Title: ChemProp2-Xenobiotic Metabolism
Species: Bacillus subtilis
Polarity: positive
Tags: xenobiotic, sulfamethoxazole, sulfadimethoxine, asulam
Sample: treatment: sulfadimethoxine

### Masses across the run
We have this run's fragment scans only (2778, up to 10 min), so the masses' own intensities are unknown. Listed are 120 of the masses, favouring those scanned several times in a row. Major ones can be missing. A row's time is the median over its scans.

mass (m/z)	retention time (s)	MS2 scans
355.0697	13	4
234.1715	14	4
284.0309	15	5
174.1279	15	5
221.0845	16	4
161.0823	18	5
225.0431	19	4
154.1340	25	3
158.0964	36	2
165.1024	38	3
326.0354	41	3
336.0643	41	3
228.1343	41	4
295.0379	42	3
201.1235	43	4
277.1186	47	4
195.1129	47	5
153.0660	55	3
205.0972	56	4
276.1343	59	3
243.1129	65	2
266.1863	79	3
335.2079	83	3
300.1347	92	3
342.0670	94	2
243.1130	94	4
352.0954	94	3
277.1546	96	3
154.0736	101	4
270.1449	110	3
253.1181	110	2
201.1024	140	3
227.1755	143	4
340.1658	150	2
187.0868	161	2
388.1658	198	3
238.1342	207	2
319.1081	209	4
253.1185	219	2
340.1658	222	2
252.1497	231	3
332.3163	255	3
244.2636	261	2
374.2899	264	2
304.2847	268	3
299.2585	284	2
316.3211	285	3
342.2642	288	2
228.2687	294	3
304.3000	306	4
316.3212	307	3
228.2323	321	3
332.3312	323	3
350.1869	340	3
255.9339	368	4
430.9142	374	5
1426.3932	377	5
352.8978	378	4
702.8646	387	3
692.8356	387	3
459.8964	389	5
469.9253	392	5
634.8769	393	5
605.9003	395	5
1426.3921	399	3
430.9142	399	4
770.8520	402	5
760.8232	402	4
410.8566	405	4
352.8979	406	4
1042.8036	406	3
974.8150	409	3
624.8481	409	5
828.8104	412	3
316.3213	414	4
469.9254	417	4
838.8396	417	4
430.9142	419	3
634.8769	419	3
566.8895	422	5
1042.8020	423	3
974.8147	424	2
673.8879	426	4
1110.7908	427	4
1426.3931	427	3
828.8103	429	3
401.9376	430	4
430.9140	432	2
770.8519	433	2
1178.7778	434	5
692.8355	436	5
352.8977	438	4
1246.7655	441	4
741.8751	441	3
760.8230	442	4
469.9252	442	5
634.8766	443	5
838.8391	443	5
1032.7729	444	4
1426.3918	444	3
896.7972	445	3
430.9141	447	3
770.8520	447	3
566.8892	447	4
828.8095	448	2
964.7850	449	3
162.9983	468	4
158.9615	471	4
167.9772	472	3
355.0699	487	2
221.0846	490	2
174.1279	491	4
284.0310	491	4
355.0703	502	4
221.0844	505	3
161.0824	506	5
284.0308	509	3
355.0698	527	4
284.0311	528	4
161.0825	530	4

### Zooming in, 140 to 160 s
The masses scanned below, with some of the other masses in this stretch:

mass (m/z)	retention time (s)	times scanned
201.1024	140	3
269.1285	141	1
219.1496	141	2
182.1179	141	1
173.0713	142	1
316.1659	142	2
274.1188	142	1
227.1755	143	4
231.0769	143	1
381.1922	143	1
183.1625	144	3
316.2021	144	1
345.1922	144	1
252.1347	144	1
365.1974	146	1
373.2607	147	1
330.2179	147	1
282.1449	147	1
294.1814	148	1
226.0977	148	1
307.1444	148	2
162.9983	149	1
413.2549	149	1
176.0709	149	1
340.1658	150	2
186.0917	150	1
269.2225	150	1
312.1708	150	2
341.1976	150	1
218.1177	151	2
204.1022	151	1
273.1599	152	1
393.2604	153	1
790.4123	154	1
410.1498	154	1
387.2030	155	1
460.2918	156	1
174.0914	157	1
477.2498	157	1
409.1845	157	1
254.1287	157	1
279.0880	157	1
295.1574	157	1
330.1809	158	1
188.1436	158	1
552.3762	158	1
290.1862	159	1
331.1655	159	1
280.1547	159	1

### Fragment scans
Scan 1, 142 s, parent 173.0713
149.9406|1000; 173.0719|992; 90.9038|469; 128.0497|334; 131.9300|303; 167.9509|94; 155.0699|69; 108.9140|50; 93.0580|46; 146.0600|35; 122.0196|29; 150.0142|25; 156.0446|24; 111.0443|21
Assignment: Ion formula probably C10H9N2O+. This spectrum alone may not be enough to confirm it. Some main peaks are unassigned, so the spectrum may be mixed.

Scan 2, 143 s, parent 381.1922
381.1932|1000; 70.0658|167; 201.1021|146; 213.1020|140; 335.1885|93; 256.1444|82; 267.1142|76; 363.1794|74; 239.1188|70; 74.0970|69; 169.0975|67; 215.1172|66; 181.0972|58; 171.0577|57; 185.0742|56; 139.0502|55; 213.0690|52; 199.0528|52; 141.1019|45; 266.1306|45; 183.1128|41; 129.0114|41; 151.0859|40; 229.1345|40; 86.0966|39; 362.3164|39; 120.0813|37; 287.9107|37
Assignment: C21H25N4O3+; most likely C21H24N4O3 as [M+H]+. No structure assigned. Estimated probability 0.82.
Fragment ions:
  381.1932 precursor
  267.1142 C16H15N2O2+
  266.1306 C18H18O2+•
  256.1444 C15H18N3O+
  239.1188 C15H15N2O+
  229.1345 C14H17N2O+
  213.1020 C13H13N2O+
  201.1021 C12H13N2O+
  183.1128 C9H15N2O2+
  181.0972 C9H13N2O2+
  169.0975 C8H13N2O2+
  141.1019 C7H13N2O+
  139.0502 C6H7N2O2+
  120.0813 C8H10N+
  86.0966 C5H12N+
  74.0970 C4H12N+
  70.0658 C4H8N+

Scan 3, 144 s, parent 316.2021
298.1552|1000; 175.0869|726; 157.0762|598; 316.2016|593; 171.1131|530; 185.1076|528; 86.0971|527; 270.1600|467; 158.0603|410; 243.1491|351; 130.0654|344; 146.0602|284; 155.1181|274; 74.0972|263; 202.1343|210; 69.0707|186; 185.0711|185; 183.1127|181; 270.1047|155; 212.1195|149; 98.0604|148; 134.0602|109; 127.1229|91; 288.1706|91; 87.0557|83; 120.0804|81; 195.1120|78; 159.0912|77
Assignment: Precursor loses C2H6O to 270.1600. By mass alone: 171.1131 C8H15N2O2+, 157.0762 C10H9N2+, 155.1181 C8H15N2O+, 130.0654 C9H8N+, 127.1229 C7H15N2+, 98.0604 C5H8NO+, 87.0557 C3H7N2O+, 86.0971 C5H12N+.

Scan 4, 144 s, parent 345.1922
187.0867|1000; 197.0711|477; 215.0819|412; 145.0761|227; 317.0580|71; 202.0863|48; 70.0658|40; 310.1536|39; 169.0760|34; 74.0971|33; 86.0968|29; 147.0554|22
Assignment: Tentative formulas, best first: C18H25N4O3+, score 0.68. Top candidate: [M+H]+ of C18H24N4O3. Under C18H25N4O3+: assigned product ions: 215.0819 C12H11N2O2+, 202.0863 C12H12NO2+, 197.0711 C12H9N2O+, 187.0867 C11H11N2O+, 145.0761 C9H9N2+.

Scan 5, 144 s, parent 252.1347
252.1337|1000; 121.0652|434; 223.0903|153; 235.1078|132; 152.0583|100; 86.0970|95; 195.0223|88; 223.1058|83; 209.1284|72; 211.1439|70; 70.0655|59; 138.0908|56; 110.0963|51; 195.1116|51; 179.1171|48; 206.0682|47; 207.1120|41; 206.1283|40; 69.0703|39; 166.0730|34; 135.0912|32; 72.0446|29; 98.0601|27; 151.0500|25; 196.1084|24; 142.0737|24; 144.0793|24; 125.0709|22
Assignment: Ion formula probably C12H18N3O3+. Estimated probability 0.53.
Fragment ions:
  252.1337 precursor
  235.1078 C12H15N2O3+
  209.1284 C11H17N2O2+
  206.1283 C11H16N3O+
  206.0682 C10H10N2O3+•
  196.1084 C9H14N3O2+
  152.0583 C7H8N2O2+•
  151.0500 C7H7N2O2+
  138.0908 C8H12NO+
  135.0912 C8H11N2+
  125.0709 C6H9N2O+
  121.0652 C8H9O+
  110.0963 C7H12N+
  98.0601 C5H8NO+
  86.0970 C5H12N+
  72.0446 C3H6NO+
  70.0655 C4H8N+
  69.0703 C5H9+

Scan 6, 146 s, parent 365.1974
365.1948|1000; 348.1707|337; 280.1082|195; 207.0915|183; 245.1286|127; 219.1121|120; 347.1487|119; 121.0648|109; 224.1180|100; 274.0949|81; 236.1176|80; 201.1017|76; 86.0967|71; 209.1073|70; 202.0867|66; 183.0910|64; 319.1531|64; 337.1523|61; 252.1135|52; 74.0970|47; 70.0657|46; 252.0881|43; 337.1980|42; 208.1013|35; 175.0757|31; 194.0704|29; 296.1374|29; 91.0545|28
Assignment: Precursor loses NH3 to 348.1707. By mass alone: 121.0648 C8H9O+, 91.0545 C7H7+, 86.0967 C5H12N+, 74.0970 C4H12N+, 70.0657 C4H8N+.

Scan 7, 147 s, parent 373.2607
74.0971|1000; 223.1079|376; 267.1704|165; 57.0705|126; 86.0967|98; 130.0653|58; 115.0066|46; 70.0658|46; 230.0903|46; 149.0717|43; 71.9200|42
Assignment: By mass alone: 130.0653 C9H8N+, 86.0967 C5H12N+.

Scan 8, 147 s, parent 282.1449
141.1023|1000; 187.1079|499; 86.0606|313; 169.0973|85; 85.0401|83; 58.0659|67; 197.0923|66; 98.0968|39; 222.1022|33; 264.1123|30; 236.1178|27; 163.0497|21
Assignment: C13H20N3O4+; most likely C13H19N3O4 as [M+H]+. No structure assigned. Estimated probability 0.89.
Fragment ions:
  197.0923 C9H13N2O3+
  187.1079 C8H15N2O3+
  169.0973 C8H13N2O2+
  141.1023 C7H13N2O+
  86.0606 C4H8NO+
  85.0401 C3H5N2O+
  58.0659 C3H8N+
Ranked candidates for C13H19N3O4 [M+H]+:
  CC(C)CC1NC(=O)N(CC(=O)N2CCCC2=O)C1=O (in silico): 16%
  none of these: 84%

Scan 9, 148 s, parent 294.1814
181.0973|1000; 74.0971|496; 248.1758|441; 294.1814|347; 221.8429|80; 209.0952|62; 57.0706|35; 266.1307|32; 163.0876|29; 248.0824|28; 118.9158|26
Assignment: C15H24N3O3+; most likely C15H23N3O3 as [M+H]+. No structure assigned. Estimated probability 0.83. Likely class: Carboxylic acids and derivatives.
Fragment ions:
  294.1814 precursor
  248.1758 C14H22N3O+
  181.0973 C9H13N2O2+
  74.0971 C4H12N+

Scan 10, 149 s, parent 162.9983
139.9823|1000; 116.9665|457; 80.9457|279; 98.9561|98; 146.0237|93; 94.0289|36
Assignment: Likely inorganic or metal-containing ion. Estimated probability 0.80.

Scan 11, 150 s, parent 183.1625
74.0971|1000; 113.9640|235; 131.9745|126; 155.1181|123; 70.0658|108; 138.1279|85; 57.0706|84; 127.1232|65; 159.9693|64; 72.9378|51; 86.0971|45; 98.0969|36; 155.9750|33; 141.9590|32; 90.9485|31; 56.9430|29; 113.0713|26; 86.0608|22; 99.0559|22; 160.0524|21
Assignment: By mass alone: 138.1279 C9H16N+, 127.1232 C7H15N2+.

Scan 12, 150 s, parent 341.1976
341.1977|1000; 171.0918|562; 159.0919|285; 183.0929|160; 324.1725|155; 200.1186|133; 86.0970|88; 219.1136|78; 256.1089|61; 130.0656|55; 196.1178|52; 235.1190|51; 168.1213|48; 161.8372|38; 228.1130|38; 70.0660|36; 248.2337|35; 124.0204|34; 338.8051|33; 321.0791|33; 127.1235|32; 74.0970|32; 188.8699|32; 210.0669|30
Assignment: C19H25N4O2+; most likely C19H24N4O2 as [M+H]+. No structure assigned. Estimated probability 0.83.
Fragment ions:
  341.1977 precursor
  256.1089 C14H14N3O2+
  235.1190 C11H15N4O2+
  228.1130 C13H14N3O+
  219.1136 C12H15N2O2+
  210.0669 C12H8N3O+
  200.1186 C12H14N3+
  183.0929 C12H11N2+
  171.0918 C11H11N2+
  159.0919 C10H11N2+
  130.0656 C9H8N+
  127.1235 C7H15N2+
  86.0970 C5H12N+
  74.0970 C4H12N+
  70.0660 C4H8N+

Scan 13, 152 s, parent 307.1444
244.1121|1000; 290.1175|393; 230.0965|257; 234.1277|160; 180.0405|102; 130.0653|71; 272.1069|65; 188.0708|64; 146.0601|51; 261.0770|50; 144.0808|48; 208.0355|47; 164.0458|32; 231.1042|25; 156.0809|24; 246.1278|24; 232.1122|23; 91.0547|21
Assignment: Likely O=C(O)C1Cc2c([nH]c3ccccc23)C(Cc2ccccc2)N1 (C19H18N2O2, [M+H]+). Estimated probability 0.70.
Fragment ions:
  290.1175 C19H16NO2+
  272.1069 C19H14NO+
  244.1121 C18H14N+
  234.1277 C17H16N+
  230.0965 C17H12N+
  188.0708 C11H10NO2+
  146.0601 C9H8NO+
  144.0808 C10H10N+
  130.0653 C9H8N+ indolylmethyl (quinolinium)
Ranked candidates for C19H18N2O2 [M+H]+:
  O=C(O)C1Cc2c([nH]c3ccccc23)C(Cc2ccccc2)N1: 70%
  none of these: 30%

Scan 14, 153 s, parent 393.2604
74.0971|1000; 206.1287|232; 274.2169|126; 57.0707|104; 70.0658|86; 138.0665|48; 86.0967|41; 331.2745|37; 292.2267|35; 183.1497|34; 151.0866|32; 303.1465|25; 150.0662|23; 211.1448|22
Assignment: By mass alone: 74.0971 C4H12N+. Tentative formulas, best first: C18H37N2O7+, score 0.09.

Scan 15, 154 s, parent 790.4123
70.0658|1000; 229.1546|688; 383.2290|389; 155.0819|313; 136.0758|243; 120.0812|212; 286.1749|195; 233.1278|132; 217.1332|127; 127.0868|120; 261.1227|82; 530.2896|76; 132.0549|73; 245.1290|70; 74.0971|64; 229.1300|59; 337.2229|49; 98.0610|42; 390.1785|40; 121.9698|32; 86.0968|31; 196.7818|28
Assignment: [M+H]+ of C41H55N7O9; a weak lead is CCC(C)C(NC(=O)C1CCCN1C(=O)CNC(=O)C1CCCN1C(=O)C(Cc1ccccc1)NC(=O)C1CCCN1C(=O)C(N)Cc1ccc(O)cc1)C(=O)O or something close to it. Estimated probability 0.69.
Fragment ions:
  530.2896 C29H36N7O3+
  390.1785 C18H24N5O5+
  337.2229 C16H33O7+
  286.1749 C11H22N6O3+•
  245.1290 C14H17N2O2+
  233.1278 C11H15N5O+•
  229.1546 C11H21N2O3+
  229.1300 C9H17N4O3+
  217.1332 C13H17N2O+
  155.0819 C7H11N2O2+
  136.0758 C8H10NO+
  127.0868 C6H11N2O+
  120.0812 C8H10N+
  98.0610 C5H8NO+
  74.0971 C4H12N+
  70.0658 C4H8N+

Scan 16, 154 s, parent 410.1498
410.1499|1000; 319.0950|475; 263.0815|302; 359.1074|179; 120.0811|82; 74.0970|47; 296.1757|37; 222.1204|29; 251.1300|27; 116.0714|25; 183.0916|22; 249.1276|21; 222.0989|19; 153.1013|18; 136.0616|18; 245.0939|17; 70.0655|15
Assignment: By mass alone: 120.0811 C8H10N+, 74.0970 C4H12N+.

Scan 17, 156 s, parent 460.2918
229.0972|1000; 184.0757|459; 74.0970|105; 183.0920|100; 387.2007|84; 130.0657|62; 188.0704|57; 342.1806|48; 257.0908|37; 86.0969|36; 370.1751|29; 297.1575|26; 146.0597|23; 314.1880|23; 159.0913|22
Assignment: By mass alone: 130.0657 C9H8N+, 74.0970 C4H12N+.

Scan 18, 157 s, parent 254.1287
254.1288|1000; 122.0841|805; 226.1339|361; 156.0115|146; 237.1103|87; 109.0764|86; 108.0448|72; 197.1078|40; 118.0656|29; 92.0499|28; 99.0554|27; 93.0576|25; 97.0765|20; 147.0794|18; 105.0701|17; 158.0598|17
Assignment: Ion formula probably C15H16N3O+. Estimated probability 0.50.
Fragment ions:
  254.1288 precursor
  226.1339 C14H16N3+
  197.1078 C13H13N2+
  122.0841 C7H10N2+•
  109.0764 C6H9N2+
  108.0448 C6H6NO+

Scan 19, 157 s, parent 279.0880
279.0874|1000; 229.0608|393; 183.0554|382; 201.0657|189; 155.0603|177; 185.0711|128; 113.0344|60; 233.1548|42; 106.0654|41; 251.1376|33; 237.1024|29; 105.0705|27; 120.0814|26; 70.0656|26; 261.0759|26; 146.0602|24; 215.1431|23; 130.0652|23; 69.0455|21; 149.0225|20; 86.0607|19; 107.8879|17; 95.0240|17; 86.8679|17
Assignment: C15H11N4O2+; most likely C15H10N4O2 as [M+H]+. No structure assigned. Estimated probability 0.99. Likely class: Harmala alkaloids.
Fragment ions:
  279.0874 precursor
  201.0657 C11H9N2O2+
  185.0711 C11H9N2O+
  183.0554 C11H7N2O+
  155.0603 C10H7N2+
  146.0602 C9H8NO+
  130.0652 C9H8N+
  113.0344 C4H5N2O2+
  95.0240 C4H3N2O+
  69.0455 C3H5N2+
Ranked candidates for C15H10N4O2 [M+H]+:
  O=C(c1cnc[nH]1)c1nccc2c1[nH]c1ccc(O)cc12 (in silico): 16%
  O=C(c1cnc[nH]1)c1nc(O)cc2c1[nH]c1ccccc12 (in silico): 3%
  none of these: 81%

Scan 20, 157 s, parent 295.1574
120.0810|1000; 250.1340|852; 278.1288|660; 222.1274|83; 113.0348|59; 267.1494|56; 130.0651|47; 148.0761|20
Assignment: By mass alone: 120.0810 C8H10N+.

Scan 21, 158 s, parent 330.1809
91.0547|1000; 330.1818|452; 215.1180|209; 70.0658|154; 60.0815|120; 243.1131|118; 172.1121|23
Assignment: Ion formula probably C18H24N3O3+. Estimated probability 0.84.
Fragment ions:
  330.1818 precursor
  243.1131 C14H15N2O2+
  215.1180 C13H15N2O+
  91.0547 C7H7+
  70.0658 C4H8N+
  60.0815 C3H10N+

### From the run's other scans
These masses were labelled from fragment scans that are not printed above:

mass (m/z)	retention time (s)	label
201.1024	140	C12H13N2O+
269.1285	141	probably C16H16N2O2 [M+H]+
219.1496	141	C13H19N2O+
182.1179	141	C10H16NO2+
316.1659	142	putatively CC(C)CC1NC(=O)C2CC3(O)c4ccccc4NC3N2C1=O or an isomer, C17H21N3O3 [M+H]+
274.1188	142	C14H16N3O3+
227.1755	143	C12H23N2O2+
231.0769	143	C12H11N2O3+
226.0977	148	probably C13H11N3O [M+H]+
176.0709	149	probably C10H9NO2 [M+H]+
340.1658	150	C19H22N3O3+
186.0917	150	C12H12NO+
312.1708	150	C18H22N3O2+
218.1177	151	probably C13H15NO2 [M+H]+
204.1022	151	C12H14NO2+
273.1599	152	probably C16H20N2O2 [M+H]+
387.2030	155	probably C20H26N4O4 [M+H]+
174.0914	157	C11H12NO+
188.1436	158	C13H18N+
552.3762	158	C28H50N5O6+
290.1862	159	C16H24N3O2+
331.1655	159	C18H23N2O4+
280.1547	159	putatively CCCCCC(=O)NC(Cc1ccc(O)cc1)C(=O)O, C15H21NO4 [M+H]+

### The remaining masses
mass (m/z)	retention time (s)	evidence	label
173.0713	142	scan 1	tentatively C10H9N2O+ (the spectrum may be mixed)
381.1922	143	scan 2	probably C21H24N4O3 [M+H]+
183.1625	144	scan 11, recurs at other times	unlabelled (perhaps background, or a peak's tail)
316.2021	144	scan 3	unlabelled
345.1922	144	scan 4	unlabelled
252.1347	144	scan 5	tentatively C12H18N3O3+
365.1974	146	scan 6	unlabelled
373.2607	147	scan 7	unlabelled
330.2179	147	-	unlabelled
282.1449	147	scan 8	probably C13H19N3O4 [M+H]+
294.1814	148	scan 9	probably C15H23N3O3 [M+H]+
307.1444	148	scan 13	likely O=C(O)C1Cc2c([nH]c3ccccc23)C(Cc2ccccc2)N1, C19H18N2O2 [M+H]+
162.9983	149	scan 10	probably an inorganic or metal-containing ion
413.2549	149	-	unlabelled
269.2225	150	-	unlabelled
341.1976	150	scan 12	probably C19H24N4O2 [M+H]+
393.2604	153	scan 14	unlabelled
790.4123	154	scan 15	tentatively CCC(C)C(NC(=O)C1CCCN1C(=O)CNC(=O)C1CCCN1C(=O)C(Cc1ccccc1)NC(=O)C1CCCN1C(=O)C(N)Cc1ccc(O)cc1)C(=O)O or an isomer, C41H55N7O9 [M+H]+
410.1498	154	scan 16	unlabelled
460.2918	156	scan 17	unlabelled
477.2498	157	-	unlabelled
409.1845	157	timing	probably [M+Na]+ of the molecule that gives 387.2030 (C20H26N4O4)
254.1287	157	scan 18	tentatively C15H16N3O+
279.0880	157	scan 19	probably C15H10N4O2 [M+H]+
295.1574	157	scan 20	unlabelled
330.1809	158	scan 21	tentatively C18H24N3O3+

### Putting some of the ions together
- At 155 s, 2 masses probably come from one molecule, C20H26N4O4: 387.2030 [M+H]+ and 409.1845 [M+Na]+.